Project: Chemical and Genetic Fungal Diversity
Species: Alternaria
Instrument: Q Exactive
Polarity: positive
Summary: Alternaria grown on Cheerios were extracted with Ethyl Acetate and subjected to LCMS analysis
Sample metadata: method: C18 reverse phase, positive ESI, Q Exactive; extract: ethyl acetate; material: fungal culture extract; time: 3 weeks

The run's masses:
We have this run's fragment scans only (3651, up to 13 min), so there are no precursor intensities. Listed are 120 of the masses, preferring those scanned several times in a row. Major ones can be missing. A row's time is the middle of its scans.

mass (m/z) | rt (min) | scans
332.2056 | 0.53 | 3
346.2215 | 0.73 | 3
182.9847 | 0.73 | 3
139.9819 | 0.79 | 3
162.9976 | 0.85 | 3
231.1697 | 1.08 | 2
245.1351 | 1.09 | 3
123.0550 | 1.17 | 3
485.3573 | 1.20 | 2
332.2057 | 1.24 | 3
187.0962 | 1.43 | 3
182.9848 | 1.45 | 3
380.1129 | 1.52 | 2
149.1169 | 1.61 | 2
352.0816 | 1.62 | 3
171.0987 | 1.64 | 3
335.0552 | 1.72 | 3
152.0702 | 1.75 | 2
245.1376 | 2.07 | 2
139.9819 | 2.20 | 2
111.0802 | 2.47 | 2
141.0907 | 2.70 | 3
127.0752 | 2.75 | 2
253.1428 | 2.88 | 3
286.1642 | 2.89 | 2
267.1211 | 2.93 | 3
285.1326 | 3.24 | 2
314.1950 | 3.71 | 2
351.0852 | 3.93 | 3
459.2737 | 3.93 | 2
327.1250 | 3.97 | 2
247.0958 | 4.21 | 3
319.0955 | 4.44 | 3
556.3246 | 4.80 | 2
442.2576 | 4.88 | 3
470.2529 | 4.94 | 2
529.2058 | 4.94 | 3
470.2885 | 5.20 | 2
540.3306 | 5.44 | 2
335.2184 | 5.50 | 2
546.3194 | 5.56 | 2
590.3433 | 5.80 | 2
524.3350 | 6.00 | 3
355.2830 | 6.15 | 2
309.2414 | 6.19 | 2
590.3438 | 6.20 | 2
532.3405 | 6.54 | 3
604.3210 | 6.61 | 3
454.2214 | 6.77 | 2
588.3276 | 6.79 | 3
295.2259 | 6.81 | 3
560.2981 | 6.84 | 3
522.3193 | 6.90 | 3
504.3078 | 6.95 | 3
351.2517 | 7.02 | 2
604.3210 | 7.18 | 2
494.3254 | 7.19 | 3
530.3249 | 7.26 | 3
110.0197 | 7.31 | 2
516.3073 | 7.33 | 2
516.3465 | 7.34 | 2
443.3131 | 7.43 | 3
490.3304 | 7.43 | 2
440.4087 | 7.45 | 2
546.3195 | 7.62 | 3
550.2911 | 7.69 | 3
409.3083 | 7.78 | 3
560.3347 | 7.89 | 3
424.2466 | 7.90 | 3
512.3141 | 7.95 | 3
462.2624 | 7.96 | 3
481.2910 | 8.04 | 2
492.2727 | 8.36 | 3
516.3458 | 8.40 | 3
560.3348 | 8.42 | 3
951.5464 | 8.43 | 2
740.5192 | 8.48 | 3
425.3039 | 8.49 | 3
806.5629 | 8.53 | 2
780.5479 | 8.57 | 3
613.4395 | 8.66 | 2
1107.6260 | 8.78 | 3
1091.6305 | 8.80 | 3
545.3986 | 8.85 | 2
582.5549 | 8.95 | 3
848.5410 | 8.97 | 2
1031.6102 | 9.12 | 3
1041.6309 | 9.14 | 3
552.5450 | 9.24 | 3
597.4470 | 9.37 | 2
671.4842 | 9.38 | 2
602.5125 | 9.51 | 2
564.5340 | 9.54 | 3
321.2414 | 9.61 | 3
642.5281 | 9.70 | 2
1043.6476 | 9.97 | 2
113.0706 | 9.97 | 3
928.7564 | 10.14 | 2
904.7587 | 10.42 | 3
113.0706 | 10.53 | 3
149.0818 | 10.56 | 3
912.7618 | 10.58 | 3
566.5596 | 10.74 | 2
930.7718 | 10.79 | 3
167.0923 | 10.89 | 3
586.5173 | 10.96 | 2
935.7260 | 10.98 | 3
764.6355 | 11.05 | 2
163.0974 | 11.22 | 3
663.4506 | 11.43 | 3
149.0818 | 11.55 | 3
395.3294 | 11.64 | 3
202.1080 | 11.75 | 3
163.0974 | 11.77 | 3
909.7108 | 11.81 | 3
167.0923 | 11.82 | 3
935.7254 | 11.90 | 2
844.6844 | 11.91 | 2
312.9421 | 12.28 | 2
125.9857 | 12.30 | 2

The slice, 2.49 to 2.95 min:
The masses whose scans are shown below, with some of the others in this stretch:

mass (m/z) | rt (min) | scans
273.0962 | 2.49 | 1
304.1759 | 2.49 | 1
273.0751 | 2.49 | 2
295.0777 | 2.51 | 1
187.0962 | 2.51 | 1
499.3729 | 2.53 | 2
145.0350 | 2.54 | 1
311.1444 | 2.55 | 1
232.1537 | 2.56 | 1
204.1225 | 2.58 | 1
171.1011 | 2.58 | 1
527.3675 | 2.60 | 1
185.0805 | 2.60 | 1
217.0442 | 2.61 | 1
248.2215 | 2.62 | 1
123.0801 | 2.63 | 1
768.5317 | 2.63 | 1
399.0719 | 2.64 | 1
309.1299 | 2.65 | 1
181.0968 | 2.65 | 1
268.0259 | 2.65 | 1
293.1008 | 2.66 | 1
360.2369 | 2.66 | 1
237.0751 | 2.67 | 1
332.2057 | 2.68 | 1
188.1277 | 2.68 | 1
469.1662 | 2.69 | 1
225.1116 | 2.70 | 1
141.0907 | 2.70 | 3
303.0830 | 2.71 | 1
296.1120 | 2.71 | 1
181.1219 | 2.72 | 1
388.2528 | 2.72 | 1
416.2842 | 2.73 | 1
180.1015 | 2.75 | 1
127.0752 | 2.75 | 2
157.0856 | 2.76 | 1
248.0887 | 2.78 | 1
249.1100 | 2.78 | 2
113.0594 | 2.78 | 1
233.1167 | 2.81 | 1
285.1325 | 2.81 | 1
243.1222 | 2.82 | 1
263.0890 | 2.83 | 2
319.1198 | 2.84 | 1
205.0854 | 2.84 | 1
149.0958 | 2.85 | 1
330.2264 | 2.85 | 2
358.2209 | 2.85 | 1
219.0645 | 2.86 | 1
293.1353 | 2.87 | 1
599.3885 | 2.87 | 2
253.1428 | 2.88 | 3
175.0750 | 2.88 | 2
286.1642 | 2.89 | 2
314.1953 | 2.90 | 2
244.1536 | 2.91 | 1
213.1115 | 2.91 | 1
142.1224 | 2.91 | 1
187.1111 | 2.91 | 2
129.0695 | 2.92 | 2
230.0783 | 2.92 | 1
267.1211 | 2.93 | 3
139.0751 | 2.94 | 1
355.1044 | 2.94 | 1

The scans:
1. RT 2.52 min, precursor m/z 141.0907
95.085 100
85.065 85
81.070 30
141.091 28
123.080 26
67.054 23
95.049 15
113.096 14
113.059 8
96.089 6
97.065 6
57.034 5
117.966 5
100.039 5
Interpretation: Composition C8H13O2+; not identified further.
Assigned peaks: 57.034 = C3H5O+ (loss of C5H8O); 67.054 = C5H7+ (loss of C3H6O2); 81.070 = C6H9+ (loss of C2H4O2); 85.065 = C5H9O+ (loss of C3H4O); 95.049 = C6H7O+ (loss of C2H6O); 95.085 = C7H11+ (loss of CH2O2); 97.065 = C6H9O+ (loss of C2H4O); 113.059 = C6H9O2+ (loss of C2H4); 113.096 = C7H13O+ (loss of CO); 123.080 = C8H11O+ (loss of H2O); 141.091 = C8H13O2+ precursor

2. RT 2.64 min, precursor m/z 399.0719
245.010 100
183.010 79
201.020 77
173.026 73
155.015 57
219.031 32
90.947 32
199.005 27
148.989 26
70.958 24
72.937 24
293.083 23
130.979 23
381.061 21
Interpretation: Reads as iron adduct ion (FeC16H23O8+).

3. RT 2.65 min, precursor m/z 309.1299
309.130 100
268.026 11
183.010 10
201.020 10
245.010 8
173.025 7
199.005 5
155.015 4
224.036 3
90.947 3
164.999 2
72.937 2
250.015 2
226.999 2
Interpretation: Tentative composition C14H22NaO6+. This ion alone may not settle the call.

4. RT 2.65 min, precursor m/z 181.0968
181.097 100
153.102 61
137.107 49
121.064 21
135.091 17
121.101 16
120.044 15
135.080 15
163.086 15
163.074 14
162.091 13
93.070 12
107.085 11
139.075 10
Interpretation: Composition C9H13N2O2+; not identified further.
Assigned peaks: 93.070 = C7H9+ (loss of C2H4N2O2); 107.085 = C8H11+ (loss of CH2N2O2); 120.044 = C7H6NO+ (loss of C2H7NO); 121.064 = C8H9O+ (loss of CH4N2O); 135.091 = C8H11N2+ (loss of CH2O2); 137.107 = C8H13N2+ (loss of CO2); 139.075 = C8H11O2+ (loss of CH2N2); 153.102 = C8H13N2O+ (loss of CO); 163.086 = C9H11N2O+ (loss of H2O); 181.097 = C9H13N2O2+ precursor

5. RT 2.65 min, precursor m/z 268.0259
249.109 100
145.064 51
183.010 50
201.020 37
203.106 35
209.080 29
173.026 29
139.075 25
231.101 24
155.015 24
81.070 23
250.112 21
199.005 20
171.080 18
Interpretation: Unknown.

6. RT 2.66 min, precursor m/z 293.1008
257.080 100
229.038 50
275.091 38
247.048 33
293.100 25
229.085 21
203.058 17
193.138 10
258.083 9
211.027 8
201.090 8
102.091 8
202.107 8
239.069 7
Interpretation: Tentatively Altenuene, COc1cc(O)c2c(c1)C1=CC(O)C(O)CC1(C)OC2=O or a related isomer (C15H16O6, [M+H]+). A better scan would help confirm this.
Assigned peaks: 201.090 = C13H13O2+ (loss of C2H4O4); 229.085 = C14H13O3+ (loss of CH2O2 + H2O); 239.069 = C15H11O3+ (loss of 3 H2O); 257.080 = C15H13O4+ (loss of 2 H2O); 275.091 = C15H15O5+ (loss of H2O); 293.100 = C15H17O6+ precursor
Structure candidates for C15H16O6 [M+H]+, most likely first: Altenuene, COc1cc(O)c2c(c1)C1=CC(O)C(O)CC1(C)OC2=O 44%; not listed 56%

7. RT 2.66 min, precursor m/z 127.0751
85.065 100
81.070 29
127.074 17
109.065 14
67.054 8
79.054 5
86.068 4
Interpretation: Composition C7H11O2+; not identified further.
Assigned peaks: 67.054 = C5H7+ (loss of C2H4O2); 79.054 = C6H7+ (loss of CH4O2); 81.070 = C6H9+ (loss of CH2O2); 85.065 = C5H9O+ (loss of C2H2O); 109.065 = C7H9O+ (loss of H2O); 127.074 = C7H11O2+ precursor

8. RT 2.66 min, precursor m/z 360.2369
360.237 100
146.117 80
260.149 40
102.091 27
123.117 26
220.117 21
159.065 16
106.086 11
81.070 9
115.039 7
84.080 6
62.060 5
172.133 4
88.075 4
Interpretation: C18H34NO6+; most likely C18H33NO6 as [M+H]+. No structure assigned.
Assigned peaks: 62.060 = C2H8NO+; 81.070 = C6H9+; 84.080 = C5H10N+; 88.075 = C4H10NO+; 102.091 = C5H12NO+; 106.086 = C4H12NO2+; 115.039 = C5H7O3+; 123.117 = C9H15+; 146.117 = C7H16NO2+; 159.065 = C7H11O4+; 172.133 = C9H18NO2+; 220.117 = C9H18NO5+; 260.149 = C12H22NO5+; 360.237 = C18H34NO6+ precursor
Structure candidates for C18H33NO6 [M+H]+, most likely first: COC(=O)CCC(=O)OCCOCCN1C(C)(C)CC(O)CC1(C)C (in silico) 13%; COC(=O)CCC(=O)OC1CC(C)(C)N(OCC(C)(C)O)C(C)(C)C1 7%; not listed 80%

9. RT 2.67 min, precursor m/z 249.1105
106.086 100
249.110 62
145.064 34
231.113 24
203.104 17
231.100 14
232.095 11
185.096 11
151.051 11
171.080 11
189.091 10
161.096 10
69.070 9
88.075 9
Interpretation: Mass differences fit H2O to 231.100, C2H4O2 to 189.091, CH2O2 + H2O to 185.096. Small ions: 106.086 C4H12NO2+, 88.075 C4H10NO+, 69.070 C5H9+.

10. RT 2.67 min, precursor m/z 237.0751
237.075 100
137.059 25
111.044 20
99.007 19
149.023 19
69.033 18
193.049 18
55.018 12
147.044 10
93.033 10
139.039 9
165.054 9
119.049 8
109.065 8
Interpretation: Composition C12H13O5+; not identified further.
Assigned peaks: 55.018 = C3H3O+; 69.033 = C4H5O+; 93.033 = C6H5O+; 99.007 = C4H3O3+; 109.065 = C7H9O+; 111.044 = C6H7O2+; 119.049 = C8H7O+; 137.059 = C8H9O2+; 139.039 = C7H7O3+ (loss of C5H6O2); 147.044 = C9H7O2+ (loss of C3H6O3); 149.023 = C8H5O3+ (loss of C4H8O2); 165.054 = C9H9O3+ (loss of C3H4O2); 193.049 = C10H9O4+ (loss of C2H4O); 237.075 = C12H13O5+ precursor

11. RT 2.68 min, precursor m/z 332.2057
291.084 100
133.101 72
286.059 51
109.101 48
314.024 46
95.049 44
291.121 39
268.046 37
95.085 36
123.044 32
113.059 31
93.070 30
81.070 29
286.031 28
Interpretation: Tentative composition C16H30NO6+. A better scan would help confirm this.
Assigned peaks: 81.070 = C6H9+; 93.070 = C7H9+; 95.049 = C6H7O+; 95.085 = C7H11+; 109.101 = C8H13+; 113.059 = C6H9O2+; 123.044 = C7H7O2+

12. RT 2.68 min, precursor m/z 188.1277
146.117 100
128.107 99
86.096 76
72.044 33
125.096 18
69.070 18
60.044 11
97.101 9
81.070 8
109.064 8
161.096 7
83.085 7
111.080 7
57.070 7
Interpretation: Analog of N-(5-acetamidopentyl)acetamide (CC(=O)NCCCCCNC(C)=O); mass difference +0.9840, +O -HN. Formula C9H17NO3, [M+H]+. The scaffold is a hypothesis.
Assigned peaks: 60.044 = C2H6NO+; 69.070 = C5H9+; 72.044 = C3H6NO+; 86.096 = C5H12N+; 128.107 = C7H14NO+ (loss of C2H4O2); 146.117 = C7H16NO2+ (loss of C2H2O)

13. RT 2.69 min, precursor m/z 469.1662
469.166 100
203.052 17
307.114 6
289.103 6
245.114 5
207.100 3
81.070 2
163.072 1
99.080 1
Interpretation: C20H30NaO11+; most likely C20H30O11 as [M+Na]+. No structure assigned.
Assigned peaks: 81.070 = C6H9+; 163.072 = C8H12NaO2+; 203.052 = C6H12NaO6+; 207.100 = C12H15O3+; 245.114 = C13H18NaO3+; 289.103 = C14H18NaO5+; 307.114 = C14H20NaO6+; 469.166 = C20H30NaO11+ precursor

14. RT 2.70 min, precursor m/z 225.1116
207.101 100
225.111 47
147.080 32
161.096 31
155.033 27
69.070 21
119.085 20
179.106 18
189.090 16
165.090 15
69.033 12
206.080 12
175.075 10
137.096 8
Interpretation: C12H17O4+; most likely C12H16O4 as [M+H]+. No structure assigned.
Assigned peaks: 69.033 = C4H5O+; 69.070 = C5H9+; 119.085 = C9H11+; 137.096 = C9H13O+ (loss of C3H4O3); 147.080 = C10H11O+ (loss of C2H6O3); 155.033 = C7H7O4+ (loss of C5H10); 161.096 = C11H13O+ (loss of CH2O2 + H2O); 165.090 = C10H13O2+ (loss of C2H4O2); 175.075 = C11H11O2+; 179.106 = C11H15O2+ (loss of CH2O2); 189.090 = C12H13O2+ (loss of 2 H2O); 207.101 = C12H15O3+ (loss of H2O); 225.111 = C12H17O4+ precursor
Structure candidates for C12H16O4 [M+H]+, most likely first: 6-[(E)-3-hydroxypent-1-enyl]-4-methoxy-5-methylpyran-2-one, CCC(O)C=Cc1oc(=O)cc(OC)c1C 10%; 6-[(E)-4-hydroxypent-1-enyl]-4-methoxy-3-methylpyran-2-one, COc1cc(C=CCC(C)O)oc(=O)c1C 6%; CCCC=Cc1oc(=O)cc(OC)c1CO (in silico) 4%; not listed 80%

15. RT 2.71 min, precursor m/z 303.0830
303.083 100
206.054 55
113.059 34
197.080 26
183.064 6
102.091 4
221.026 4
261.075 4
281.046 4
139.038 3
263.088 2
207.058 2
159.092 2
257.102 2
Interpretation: C14H16NaO6+; most likely C14H16O6 as [M+Na]+. No structure assigned.
Assigned peaks: 113.059 = C6H9O2+; 139.038 = C7H7O3+; 183.064 = C9H11O4+; 197.080 = C10H13O4+; 206.054 = C9H11NaO4+•; 261.075 = C14H13O5+; 303.083 = C14H16NaO6+ precursor

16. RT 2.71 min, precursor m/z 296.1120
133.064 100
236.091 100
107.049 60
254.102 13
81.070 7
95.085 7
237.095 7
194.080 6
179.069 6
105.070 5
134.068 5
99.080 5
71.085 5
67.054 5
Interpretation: C14H18NO6+; most likely C14H17NO6 as [M+H]+. No structure assigned.
Assigned peaks: 67.054 = C5H7+; 71.085 = C5H11+; 81.070 = C6H9+; 95.085 = C7H11+; 99.080 = C6H11O+; 105.070 = C8H9+; 107.049 = C7H7O+; 133.064 = C9H9O+; 179.069 = C10H11O3+; 194.080 = C10H12NO3+; 236.091 = C12H14NO4+ (loss of C2H4O2); 254.102 = C12H16NO5+ (loss of C2H2O)

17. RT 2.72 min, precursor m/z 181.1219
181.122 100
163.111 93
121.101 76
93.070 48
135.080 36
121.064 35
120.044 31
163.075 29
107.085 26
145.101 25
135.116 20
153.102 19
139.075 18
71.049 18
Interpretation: C11H17O2+; most likely C11H16O2 as [M+H]+. No structure assigned.
Assigned peaks: 71.049 = C4H7O+; 93.070 = C7H9+ (loss of C4H8O2); 107.085 = C8H11+ (loss of C3H6O2); 121.064 = C8H9O+ (loss of C3H8O); 135.080 = C9H11O+ (loss of C2H6O); 135.116 = C10H15+ (loss of CH2O2); 139.075 = C8H11O2+ (loss of C3H6); 145.101 = C11H13+ (loss of 2 H2O); 163.111 = C11H15O+ (loss of H2O); 181.122 = C11H17O2+ precursor

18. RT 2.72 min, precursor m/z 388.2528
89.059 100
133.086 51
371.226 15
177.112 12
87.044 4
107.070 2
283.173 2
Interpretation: Octaethylene glycol, OCCOCCOCCOCCOCCOCCOCCOCCO; C16H34O9, [M+NH4]+. No standard was run.
Assigned peaks: 87.044 = C4H7O2+; 89.059 = C4H9O2+; 177.112 = C8H17O4+; 371.226 = C16H35O9+ (loss of NH3)
Structure candidates for C16H34O9 [M+NH4]+, most likely first: Octaethylene glycol, OCCOCCOCCOCCOCCOCCOCCOCCO 90%; not listed 10%

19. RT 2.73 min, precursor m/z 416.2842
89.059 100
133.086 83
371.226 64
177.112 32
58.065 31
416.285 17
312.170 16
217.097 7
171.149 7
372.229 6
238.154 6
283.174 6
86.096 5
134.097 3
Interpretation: Tentative composition C18H42NO9+.
Assigned peaks: 89.059 = C4H9O2+; 177.112 = C8H17O4+; 283.174 = C12H27O7+; 371.226 = C16H35O9+ (loss of C2H7N); 416.285 = C18H42NO9+ precursor

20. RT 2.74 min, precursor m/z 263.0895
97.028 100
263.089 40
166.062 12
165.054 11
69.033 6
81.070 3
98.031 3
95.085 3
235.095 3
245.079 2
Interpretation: Formula candidates: C14H15O5+, score 0.87. Under C14H15O5+: assigned ions: 165.054 C9H9O3+, 97.028 C5H5O2+, 69.033 C4H5O+.

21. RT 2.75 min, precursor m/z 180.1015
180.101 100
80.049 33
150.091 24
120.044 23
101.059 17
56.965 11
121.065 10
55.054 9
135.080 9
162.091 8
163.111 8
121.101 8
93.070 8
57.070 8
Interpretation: Composition C10H14NO2+; not identified further.
Assigned peaks: 55.054 = C4H7+; 57.070 = C4H9+; 80.049 = C5H6N+; 93.070 = C7H9+ (loss of C3H5NO2); 101.059 = C5H9O2+ (loss of C5H5N); 120.044 = C7H6NO+ (loss of C3H8O); 121.065 = C8H9O+ (loss of C2H5NO); 135.080 = C9H11O+ (loss of CH3NO); 150.091 = C9H12NO+ (loss of CH2O); 162.091 = C10H12NO+ (loss of H2O); 180.101 = C10H14NO2+ precursor

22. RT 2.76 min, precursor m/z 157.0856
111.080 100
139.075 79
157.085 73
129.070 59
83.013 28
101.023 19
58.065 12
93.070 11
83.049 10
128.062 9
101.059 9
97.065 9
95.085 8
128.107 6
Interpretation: C8H13O3+; most likely C8H12O3 as [M+H]+. No structure assigned.
Assigned peaks: 83.013 = C4H3O2+ (loss of C4H10O); 83.049 = C5H7O+ (loss of C3H6O2); 93.070 = C7H9+ (loss of CH2O2 + H2O); 95.085 = C7H11+ (loss of CH2O3); 97.065 = C6H9O+ (loss of C2H4O2); 101.023 = C4H5O3+ (loss of C4H8); 101.059 = C5H9O2+ (loss of C3H4O); 111.080 = C7H11O+ (loss of CH2O2); 139.075 = C8H11O2+ (loss of H2O); 157.085 = C8H13O3+ precursor

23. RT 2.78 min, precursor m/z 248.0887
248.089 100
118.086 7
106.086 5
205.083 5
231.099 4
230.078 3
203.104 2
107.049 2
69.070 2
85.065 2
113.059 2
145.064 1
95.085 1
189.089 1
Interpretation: C11H15NNaO4+; most likely C11H15NO4 as [M+Na]+. No structure assigned.
Assigned peaks: 69.070 = C5H9+; 85.065 = C5H9O+; 95.085 = C7H11+; 106.086 = C4H12NO2+; 107.049 = C7H7O+; 113.059 = C6H9O2+; 118.086 = C5H12NO2+; 145.064 = C10H9O+; 189.089 = C10H14NaO2+ (loss of CHNO2); 205.083 = C10H14NaO3+ (loss of HNCO); 230.078 = C11H13NNaO3+ (loss of H2O); 248.089 = C11H15NNaO4+ precursor

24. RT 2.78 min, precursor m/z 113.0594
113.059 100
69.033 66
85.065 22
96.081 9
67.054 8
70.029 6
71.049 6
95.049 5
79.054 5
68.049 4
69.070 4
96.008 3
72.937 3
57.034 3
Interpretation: [M+H-H2O]+ of C6H10O3; best candidate, uncertain: (Hydroxyethyl)methacrylate, C=C(C)C(=O)OCCO.
Assigned peaks: 57.034 = C3H5O+ (loss of C3H4O); 67.054 = C5H7+ (loss of CH2O2); 69.033 = C4H5O+ (loss of C2H4O); 69.070 = C5H9+ (loss of CO2); 71.049 = C4H7O+ (loss of C2H2O); 85.065 = C5H9O+ (loss of CO); 95.049 = C6H7O+ (loss of H2O); 113.059 = C6H9O2+ precursor
Structure candidates for C6H10O3 [M+H-H2O]+, most likely first: (Hydroxyethyl)methacrylate, C=C(C)C(=O)OCCO 64%; not listed 36%

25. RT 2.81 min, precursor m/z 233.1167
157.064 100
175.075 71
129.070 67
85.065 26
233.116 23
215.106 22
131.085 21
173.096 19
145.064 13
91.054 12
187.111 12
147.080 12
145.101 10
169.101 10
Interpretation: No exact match. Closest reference: Dihydroartemisinin, CC1CCC2C(C)C(O)OC3OC4(C)CCC1C32OO4 ([M+H-2H2O]+ 249.1485), shifted by -16.0313 (-CH4). Ion formula C14H17O3+. Treat the relationship as a lead only.
Assigned peaks: 91.054 = C7H7+; 129.070 = C10H9+; 131.085 = C10H11+; 145.064 = C10H9O+ (loss of C4H8O2); 145.101 = C11H13+ (loss of C3H4O3); 147.080 = C10H11O+ (loss of C4H6O2); 157.064 = C11H9O+ (loss of C3H8O2); 169.101 = C13H13+ (loss of CH2O2 + H2O); 173.096 = C12H13O+ (loss of C2H4O2); 175.075 = C11H11O2+ (loss of C3H6O); 187.111 = C13H15O+ (loss of CH2O2); 215.106 = C14H15O2+ (loss of H2O); 233.116 = C14H17O3+ precursor

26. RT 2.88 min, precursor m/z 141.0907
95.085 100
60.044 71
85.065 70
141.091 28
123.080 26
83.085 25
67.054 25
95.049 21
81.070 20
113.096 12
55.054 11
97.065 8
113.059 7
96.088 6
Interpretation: C8H13O2+; most likely C8H12O2 as [M+H]+. No structure assigned.
Assigned peaks: 55.054 = C4H7+ (loss of C4H6O2); 67.054 = C5H7+ (loss of C3H6O2); 81.070 = C6H9+ (loss of C2H4O2); 83.085 = C6H11+ (loss of C2H2O2); 85.065 = C5H9O+ (loss of C3H4O); 95.049 = C6H7O+ (loss of C2H6O); 95.085 = C7H11+ (loss of CH2O2); 97.065 = C6H9O+ (loss of C2H4O); 113.059 = C6H9O2+ (loss of C2H4); 113.096 = C7H13O+ (loss of CO); 123.080 = C8H11O+ (loss of H2O); 141.091 = C8H13O2+ precursor

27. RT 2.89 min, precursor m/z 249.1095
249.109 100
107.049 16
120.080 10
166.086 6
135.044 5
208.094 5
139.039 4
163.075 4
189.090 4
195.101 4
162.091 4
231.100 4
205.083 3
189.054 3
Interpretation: Mass differences fit H2O to 231.100, C2H4O2 to 189.090. Small ions: 139.039 C7H7O3+, 120.080 C8H10N+, 107.049 C7H7O+.

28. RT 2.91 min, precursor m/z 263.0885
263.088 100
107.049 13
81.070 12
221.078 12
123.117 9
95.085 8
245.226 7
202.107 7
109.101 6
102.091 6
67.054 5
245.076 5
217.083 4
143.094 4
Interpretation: Tentative composition C12H16NaO5+.
Assigned peaks: 67.054 = C5H7+; 81.070 = C6H9+; 95.085 = C7H11+; 107.049 = C7H7O+; 109.101 = C8H13+; 123.117 = C9H15+; 217.083 = C11H14NaO3+ (loss of CH2O2); 221.078 = C10H14NaO4+ (loss of C2H2O); 263.088 = C12H16NaO5+ precursor

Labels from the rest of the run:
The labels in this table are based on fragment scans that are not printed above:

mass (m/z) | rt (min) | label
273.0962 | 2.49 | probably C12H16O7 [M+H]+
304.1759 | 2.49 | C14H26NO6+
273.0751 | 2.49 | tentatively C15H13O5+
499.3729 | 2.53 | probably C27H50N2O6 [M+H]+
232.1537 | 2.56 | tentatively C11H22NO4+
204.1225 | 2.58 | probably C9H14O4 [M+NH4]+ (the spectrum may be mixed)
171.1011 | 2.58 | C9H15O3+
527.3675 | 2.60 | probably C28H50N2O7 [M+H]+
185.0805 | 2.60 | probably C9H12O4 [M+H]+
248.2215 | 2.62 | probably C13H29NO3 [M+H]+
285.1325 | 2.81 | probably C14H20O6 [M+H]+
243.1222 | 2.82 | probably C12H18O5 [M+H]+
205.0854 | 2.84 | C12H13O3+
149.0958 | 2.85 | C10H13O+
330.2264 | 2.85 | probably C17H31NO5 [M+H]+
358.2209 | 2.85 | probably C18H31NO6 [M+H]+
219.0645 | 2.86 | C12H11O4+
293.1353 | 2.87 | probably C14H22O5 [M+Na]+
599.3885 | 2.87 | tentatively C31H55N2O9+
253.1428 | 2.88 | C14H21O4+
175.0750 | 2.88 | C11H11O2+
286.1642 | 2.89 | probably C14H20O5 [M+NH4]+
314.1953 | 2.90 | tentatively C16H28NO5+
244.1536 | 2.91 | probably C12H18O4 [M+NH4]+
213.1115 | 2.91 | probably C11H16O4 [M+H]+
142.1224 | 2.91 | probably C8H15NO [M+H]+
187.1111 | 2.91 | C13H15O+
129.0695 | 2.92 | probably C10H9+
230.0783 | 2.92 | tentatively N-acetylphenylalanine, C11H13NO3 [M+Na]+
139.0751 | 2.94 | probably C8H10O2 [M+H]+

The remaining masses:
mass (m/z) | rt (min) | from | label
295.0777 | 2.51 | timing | probably [M+Na]+ of the molecule that gives 273.0962 (C12H16O7)
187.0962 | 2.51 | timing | probably [M+H]+ of the molecule that gives 204.1225 (C9H14O4)
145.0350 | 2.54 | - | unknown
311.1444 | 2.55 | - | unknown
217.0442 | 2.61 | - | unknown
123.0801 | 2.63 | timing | probably [M+H-H2O]+ of the molecule that gives 141.0907 (C8H12O2)
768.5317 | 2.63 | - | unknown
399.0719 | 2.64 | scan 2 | probably an iron adduct ion
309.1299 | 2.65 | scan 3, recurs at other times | tentatively C14H22NaO6+ (perhaps background, or a peak's tail)
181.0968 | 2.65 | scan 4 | C9H13N2O2+
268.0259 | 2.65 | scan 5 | unknown
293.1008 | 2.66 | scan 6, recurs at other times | tentatively Altenuene or an isomer, C15H16O6 [M+H]+ (perhaps background, or a peak's tail)
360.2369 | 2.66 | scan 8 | probably C18H33NO6 [M+H]+
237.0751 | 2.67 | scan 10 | C12H13O5+
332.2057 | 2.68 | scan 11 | tentatively C16H30NO6+
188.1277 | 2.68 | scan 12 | probably C9H17NO3 [M+H]+
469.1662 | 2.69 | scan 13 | probably C20H30O11 [M+Na]+
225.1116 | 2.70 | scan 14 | probably C12H16O4 [M+H]+
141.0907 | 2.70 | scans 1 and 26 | probably C8H12O2 [M+H]+
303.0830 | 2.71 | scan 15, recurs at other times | probably C14H16O6 [M+Na]+ (perhaps background, or a peak's tail)
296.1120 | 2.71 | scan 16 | probably C14H17NO6 [M+H]+
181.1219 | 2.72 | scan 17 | probably C11H16O2 [M+H]+
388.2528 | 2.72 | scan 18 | Octaethylene glycol, C16H34O9 [M+NH4]+, usually a lab contaminant
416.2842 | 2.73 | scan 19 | tentatively C18H42NO9+
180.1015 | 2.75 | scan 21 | C10H14NO2+
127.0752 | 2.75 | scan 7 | C7H11O2+
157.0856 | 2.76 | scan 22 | probably C8H12O3 [M+H]+
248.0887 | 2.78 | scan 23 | probably C11H15NO4 [M+Na]+
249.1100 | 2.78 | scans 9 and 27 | unknown
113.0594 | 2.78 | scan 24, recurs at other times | tentatively (Hydroxyethyl)methacrylate, C6H10O3 [M+H-H2O]+, usually a lab contaminant (perhaps background, or a peak's tail)
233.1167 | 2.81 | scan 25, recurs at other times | C14H17O3+ (perhaps background, or a peak's tail)
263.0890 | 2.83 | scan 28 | tentatively C12H16NaO5+
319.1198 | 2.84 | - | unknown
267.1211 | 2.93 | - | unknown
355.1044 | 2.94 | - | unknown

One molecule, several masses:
- At 2.49 min, 2 masses probably come from one molecule, C12H16O7: 273.0962 [M+H]+ and 295.0777 [M+Na]+.
- At 2.58 min, 2 masses probably come from one molecule, C9H14O4: 204.1225 [M+NH4]+ and 187.0962 [M+H]+.
- At 2.70 min, 2 masses probably come from one molecule, C8H12O2: 141.0907 [M+H]+ and 123.0801 [M+H-H2O]+.